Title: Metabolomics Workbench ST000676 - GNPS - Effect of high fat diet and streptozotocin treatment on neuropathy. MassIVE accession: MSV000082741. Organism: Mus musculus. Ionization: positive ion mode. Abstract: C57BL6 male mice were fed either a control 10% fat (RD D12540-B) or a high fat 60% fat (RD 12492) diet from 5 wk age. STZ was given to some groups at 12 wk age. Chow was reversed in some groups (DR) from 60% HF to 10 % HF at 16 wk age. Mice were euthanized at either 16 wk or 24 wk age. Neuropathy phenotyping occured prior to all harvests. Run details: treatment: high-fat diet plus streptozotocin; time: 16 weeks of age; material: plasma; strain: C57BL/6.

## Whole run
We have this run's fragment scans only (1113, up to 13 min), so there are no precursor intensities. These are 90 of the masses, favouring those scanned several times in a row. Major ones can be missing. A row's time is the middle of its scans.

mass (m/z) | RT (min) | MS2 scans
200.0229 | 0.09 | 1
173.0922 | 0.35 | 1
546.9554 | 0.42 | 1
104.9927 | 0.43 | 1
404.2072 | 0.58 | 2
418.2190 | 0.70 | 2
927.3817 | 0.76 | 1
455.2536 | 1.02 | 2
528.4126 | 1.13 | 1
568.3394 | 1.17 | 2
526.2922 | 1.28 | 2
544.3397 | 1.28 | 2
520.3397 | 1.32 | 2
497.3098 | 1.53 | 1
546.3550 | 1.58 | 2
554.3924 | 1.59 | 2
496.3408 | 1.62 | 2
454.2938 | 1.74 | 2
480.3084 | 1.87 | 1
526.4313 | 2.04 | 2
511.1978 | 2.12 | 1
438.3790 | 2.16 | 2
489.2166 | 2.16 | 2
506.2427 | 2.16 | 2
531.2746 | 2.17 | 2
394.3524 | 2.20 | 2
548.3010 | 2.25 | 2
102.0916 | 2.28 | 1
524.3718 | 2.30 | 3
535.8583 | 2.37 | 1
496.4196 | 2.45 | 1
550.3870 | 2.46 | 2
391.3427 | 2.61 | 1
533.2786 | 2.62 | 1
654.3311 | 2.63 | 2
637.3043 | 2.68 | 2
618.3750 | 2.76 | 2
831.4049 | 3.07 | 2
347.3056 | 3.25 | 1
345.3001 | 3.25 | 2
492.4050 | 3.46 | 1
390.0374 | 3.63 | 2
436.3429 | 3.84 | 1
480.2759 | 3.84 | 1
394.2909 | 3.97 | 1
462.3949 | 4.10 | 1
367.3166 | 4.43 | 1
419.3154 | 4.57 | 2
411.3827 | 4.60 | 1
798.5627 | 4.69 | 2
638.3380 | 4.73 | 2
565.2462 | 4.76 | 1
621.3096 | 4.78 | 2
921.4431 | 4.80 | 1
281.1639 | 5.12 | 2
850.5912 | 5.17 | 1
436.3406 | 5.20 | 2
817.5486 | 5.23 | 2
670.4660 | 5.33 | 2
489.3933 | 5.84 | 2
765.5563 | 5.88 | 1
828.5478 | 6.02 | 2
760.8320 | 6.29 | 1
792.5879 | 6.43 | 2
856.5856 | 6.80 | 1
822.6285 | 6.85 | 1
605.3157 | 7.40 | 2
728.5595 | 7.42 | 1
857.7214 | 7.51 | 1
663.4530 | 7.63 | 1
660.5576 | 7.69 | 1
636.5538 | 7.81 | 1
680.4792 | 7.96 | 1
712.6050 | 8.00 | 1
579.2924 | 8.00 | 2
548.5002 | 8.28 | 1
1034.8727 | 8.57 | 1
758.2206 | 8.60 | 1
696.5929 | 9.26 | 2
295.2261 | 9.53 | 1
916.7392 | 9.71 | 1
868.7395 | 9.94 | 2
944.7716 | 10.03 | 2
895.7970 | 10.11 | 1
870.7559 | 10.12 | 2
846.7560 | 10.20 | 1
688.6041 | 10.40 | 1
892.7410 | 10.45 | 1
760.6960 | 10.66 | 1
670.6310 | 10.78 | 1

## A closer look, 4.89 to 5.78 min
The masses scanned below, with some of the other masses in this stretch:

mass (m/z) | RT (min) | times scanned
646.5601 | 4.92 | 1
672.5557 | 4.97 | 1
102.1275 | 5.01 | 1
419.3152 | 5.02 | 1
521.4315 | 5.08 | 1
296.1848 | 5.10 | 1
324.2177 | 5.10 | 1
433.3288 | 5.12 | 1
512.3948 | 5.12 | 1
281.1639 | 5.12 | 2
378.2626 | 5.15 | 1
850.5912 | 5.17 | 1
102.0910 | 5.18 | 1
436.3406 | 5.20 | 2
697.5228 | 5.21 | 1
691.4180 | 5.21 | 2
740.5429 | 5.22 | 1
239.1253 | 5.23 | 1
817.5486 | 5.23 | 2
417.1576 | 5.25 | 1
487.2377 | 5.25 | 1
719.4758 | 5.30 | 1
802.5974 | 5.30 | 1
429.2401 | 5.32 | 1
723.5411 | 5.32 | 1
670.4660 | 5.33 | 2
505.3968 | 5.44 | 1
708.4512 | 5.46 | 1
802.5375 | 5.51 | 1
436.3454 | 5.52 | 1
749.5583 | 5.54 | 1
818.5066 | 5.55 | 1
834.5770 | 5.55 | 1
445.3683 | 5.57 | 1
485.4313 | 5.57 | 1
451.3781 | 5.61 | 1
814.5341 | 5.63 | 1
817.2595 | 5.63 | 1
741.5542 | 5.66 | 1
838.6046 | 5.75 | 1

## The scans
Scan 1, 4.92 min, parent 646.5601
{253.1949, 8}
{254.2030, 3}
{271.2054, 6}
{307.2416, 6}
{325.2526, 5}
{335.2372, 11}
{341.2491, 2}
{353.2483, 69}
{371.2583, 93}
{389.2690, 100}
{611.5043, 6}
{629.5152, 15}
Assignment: Ranked ion formulas (unconfirmed): C44H72NO2+, score 0.08. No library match.

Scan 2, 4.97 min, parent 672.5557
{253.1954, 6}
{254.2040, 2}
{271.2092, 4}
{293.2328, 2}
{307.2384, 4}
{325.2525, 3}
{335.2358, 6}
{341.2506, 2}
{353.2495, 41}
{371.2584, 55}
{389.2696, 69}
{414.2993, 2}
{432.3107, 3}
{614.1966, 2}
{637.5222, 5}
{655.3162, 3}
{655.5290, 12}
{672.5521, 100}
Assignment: Ion C42H74NO5+; neutral C42H70O5, RDBE 8; structure open.
Annotated peaks:
- m/z 672.5521 C42H74NO5+ precursor
- m/z 655.5290 C42H71O5+
- m/z 637.5222 C42H69O4+
- m/z 432.3107 C26H42NO4+
- m/z 389.2696 C24H37O4+
- m/z 371.2584 C24H35O3+
- m/z 353.2495 C24H33O2+
- m/z 335.2358 C24H31O+
- m/z 325.2525 C23H33O+
- m/z 253.1954 C19H25+

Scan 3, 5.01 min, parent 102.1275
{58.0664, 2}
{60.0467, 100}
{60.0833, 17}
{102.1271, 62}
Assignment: Tentative composition C6H16N+.

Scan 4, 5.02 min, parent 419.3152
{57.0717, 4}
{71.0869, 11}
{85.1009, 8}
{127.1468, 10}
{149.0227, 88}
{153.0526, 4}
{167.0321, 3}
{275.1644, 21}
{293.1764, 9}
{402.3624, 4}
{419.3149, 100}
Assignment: [M+H]+ of C26H42O4; probably Diisononyl phthalate, CC(C)CCCCCCOC(=O)c1ccccc1C(=O)OCCCCCCC(C)C or a near isomer.
Annotated peaks:
- m/z 419.3149 C26H43O4+ precursor
- m/z 275.1644 C17H23O3+
- m/z 149.0227 C8H5O3+
- m/z 127.1468 C9H19+
- m/z 85.1009 C6H13+

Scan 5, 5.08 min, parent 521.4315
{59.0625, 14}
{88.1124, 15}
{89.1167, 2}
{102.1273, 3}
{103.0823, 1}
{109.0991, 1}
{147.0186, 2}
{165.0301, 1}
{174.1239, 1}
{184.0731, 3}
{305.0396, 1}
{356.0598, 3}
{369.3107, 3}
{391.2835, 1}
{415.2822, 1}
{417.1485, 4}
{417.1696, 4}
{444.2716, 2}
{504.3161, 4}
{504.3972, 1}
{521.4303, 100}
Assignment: Tentative composition C31H57N2O4+. A better scan would help confirm this.

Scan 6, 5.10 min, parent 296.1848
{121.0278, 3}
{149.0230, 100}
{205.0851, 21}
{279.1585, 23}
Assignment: Tentatively Dibutyl phthalate, CCCCOC(=O)c1ccccc1C(=O)OCCCC or a related isomer (C16H22O4, [M+NH4]+).
Annotated peaks:
- m/z 279.1585 C16H23O4+
- m/z 149.0230 C8H5O3+

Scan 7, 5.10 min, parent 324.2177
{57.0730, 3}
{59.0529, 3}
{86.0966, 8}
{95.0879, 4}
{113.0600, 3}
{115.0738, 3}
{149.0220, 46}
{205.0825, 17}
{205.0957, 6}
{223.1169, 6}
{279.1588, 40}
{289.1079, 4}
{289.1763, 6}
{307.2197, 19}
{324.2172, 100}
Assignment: Composition C18H30NO4+; not identified further. A better scan would help confirm this.
Annotated peaks:
- m/z 324.2172 C18H30NO4+ precursor
- m/z 279.1588 C16H23O4+
- m/z 149.0220 C8H5O3+
- m/z 113.0600 C6H9O2+
- m/z 86.0966 C5H12N+

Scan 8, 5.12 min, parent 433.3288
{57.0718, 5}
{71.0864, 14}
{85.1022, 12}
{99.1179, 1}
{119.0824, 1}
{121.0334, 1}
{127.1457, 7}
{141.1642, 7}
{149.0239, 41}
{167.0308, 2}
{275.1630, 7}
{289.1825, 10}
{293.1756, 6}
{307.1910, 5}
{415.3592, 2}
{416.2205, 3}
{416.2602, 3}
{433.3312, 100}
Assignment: Likely formula C27H44O4 ([M+H]+, ion C27H45O4+).
Annotated peaks:
- m/z 433.3312 C27H45O4+ precursor
- m/z 307.1910 C18H27O4+
- m/z 293.1756 C17H25O4+
- m/z 275.1630 C17H23O3+
- m/z 149.0239 C8H5O3+
- m/z 141.1642 C10H21+
- m/z 85.1022 C6H13+
- m/z 71.0864 C5H11+

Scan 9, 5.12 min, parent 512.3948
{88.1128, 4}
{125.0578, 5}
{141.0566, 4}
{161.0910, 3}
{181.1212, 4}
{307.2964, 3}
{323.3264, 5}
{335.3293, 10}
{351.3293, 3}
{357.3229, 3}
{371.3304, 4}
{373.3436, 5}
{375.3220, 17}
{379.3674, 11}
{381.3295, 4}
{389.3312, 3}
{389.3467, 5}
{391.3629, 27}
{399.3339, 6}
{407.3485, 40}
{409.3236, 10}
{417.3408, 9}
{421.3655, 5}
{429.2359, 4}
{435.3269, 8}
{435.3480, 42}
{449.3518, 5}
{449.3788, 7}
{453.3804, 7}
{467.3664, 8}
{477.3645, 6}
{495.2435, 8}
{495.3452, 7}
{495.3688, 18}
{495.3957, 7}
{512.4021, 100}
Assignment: Losses from the precursor: NH3 to 495.3688. Small ions: 161.0910 C6H13N2O3+, 88.1128 C5H14N+. No confident formula. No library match.

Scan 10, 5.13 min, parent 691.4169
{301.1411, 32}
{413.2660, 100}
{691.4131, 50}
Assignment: Composition C40H60NaO8+; not identified further. A better scan would help confirm this.

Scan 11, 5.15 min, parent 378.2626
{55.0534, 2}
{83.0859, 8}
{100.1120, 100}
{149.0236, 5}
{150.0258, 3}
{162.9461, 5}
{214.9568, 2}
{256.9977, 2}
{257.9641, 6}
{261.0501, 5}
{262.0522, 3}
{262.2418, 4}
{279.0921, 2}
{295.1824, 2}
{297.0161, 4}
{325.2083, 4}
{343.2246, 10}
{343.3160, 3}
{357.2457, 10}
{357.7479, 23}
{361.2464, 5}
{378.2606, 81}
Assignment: Likely formula C22H35NO4 ([M+H]+, ion C22H36NO4+). Class: Benzene and substituted derivatives.
Possible structures for C22H35NO4 [M+H]+ (probability):
- CCCCCCCCOC(=O)c1ccccc1C(=O)OCCN(CC)CC 17%
- none of these 83%
Annotated peaks:
- m/z 378.2606 C22H36NO4+ precursor
- m/z 343.2246 C22H31O3+
- m/z 149.0236 C8H5O3+
- m/z 100.1120 C6H14N+
- m/z 83.0859 C6H11+

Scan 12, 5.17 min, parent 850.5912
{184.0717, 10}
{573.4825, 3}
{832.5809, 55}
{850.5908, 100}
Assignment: A weak lead: PC 40:6;O, C48H84NO9P, [M+H]+. A better scan would help confirm this.
Annotated peaks:
- m/z 850.5908 C48H85NO9P+ precursor
- m/z 832.5809 C48H83NO8P+
- m/z 184.0717 C5H15NO4P+

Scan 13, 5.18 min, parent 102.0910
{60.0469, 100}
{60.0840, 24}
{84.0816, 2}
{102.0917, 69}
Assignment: Tentative composition C5H12NO+.

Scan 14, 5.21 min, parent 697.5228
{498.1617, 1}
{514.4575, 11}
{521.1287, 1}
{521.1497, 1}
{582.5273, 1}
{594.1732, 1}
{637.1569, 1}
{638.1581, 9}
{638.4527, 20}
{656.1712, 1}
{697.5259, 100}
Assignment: Probably SM 32:1;O2, C37H75N2O6P, as [M+Na]+.
Annotated peaks:
- m/z 697.5259 C37H75N2NaO6P+ precursor
- m/z 638.4527 C34H66NNaO6P+

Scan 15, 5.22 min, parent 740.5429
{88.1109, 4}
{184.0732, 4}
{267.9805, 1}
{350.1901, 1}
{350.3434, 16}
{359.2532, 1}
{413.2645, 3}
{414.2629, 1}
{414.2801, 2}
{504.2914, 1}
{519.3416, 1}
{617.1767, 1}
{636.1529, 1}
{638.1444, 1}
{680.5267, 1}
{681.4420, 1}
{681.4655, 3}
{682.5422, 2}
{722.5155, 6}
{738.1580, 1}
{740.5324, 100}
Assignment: Losses from the precursor: C3H9N to 681.4655. Small ions: 88.1109 C5H14N+. No confident formula. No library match.

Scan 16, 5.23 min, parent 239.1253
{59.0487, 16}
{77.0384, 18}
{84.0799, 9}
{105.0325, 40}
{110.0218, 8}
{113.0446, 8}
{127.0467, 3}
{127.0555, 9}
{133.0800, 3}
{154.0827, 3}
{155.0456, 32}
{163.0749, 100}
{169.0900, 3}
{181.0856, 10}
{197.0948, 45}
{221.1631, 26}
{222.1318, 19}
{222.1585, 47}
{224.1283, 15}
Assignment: Small ions: 84.0799 C5H10N+, 59.0487 C3H7O+. No confident formula. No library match.

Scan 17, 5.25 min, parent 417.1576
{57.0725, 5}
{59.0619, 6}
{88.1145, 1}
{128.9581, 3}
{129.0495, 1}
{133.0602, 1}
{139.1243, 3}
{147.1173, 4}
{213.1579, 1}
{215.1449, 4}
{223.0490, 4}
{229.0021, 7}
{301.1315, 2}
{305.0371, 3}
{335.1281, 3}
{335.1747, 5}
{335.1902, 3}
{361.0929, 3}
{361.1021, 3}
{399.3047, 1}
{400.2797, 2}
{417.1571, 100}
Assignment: Losses from the precursor: C4H8 to 361.0929. Small ions: 147.1173 C11H15+. No confident formula. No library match.

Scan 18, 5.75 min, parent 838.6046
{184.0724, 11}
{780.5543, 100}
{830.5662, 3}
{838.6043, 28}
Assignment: Tentative composition C45H85NNaO11+. This ion alone may not settle the call.
Annotated peaks:
- m/z 838.6043 C45H85NNaO11+ precursor
- m/z 780.5543 C42H79NNaO10+

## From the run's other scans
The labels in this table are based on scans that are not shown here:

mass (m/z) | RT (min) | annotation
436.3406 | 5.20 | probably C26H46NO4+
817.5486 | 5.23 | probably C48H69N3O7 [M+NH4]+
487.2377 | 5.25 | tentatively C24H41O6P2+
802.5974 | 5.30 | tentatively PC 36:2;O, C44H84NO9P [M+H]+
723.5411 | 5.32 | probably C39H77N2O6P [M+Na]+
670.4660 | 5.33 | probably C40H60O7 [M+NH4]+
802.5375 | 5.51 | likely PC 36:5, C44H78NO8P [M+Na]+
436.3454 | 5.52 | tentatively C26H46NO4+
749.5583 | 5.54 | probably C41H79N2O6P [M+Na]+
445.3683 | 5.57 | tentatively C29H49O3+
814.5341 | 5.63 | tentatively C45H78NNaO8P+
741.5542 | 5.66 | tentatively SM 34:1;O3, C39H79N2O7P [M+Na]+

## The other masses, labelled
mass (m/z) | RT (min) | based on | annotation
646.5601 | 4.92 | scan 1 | unknown
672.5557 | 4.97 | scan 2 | C42H74NO5+
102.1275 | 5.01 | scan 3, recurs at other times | tentatively C6H16N+ (perhaps background, or a peak's tail)
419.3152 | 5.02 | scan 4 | likely Diisononyl phthalate or an isomer, C26H42O4 [M+H]+, usually a lab contaminant
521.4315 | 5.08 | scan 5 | tentatively C31H57N2O4+
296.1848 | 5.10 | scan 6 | tentatively Dibutyl phthalate or an isomer, C16H22O4 [M+NH4]+, usually a lab contaminant
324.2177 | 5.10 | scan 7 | probably C18H30NO4+
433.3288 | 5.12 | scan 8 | probably C27H44O4 [M+H]+
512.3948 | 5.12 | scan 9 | unknown
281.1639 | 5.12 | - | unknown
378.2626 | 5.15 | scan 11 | probably C22H35NO4 [M+H]+
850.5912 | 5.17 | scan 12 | tentatively PC 40:6;O, C48H84NO9P [M+H]+
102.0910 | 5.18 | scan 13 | tentatively C5H12NO+
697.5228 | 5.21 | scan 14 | likely SM 32:1;O2, C37H75N2O6P [M+Na]+
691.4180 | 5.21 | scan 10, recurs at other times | probably C40H60NaO8+ (perhaps background, or a peak's tail)
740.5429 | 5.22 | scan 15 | unknown
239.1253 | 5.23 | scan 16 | unknown
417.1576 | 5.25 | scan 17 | unknown
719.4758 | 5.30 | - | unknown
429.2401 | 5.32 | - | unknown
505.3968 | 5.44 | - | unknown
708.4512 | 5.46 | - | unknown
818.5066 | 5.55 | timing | probably [M+K]+ of the molecule that gives 802.5375 (likely PC 36:5)
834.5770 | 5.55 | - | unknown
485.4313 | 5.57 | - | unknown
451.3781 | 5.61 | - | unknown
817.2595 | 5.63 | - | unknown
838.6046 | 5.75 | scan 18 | tentatively C45H85NNaO11+

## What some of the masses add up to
- At 5.51 min, 2 masses probably come from one molecule, likely PC 36:5 (C44H78NO8P): 802.5375 [M+Na]+ and 818.5066 [M+K]+.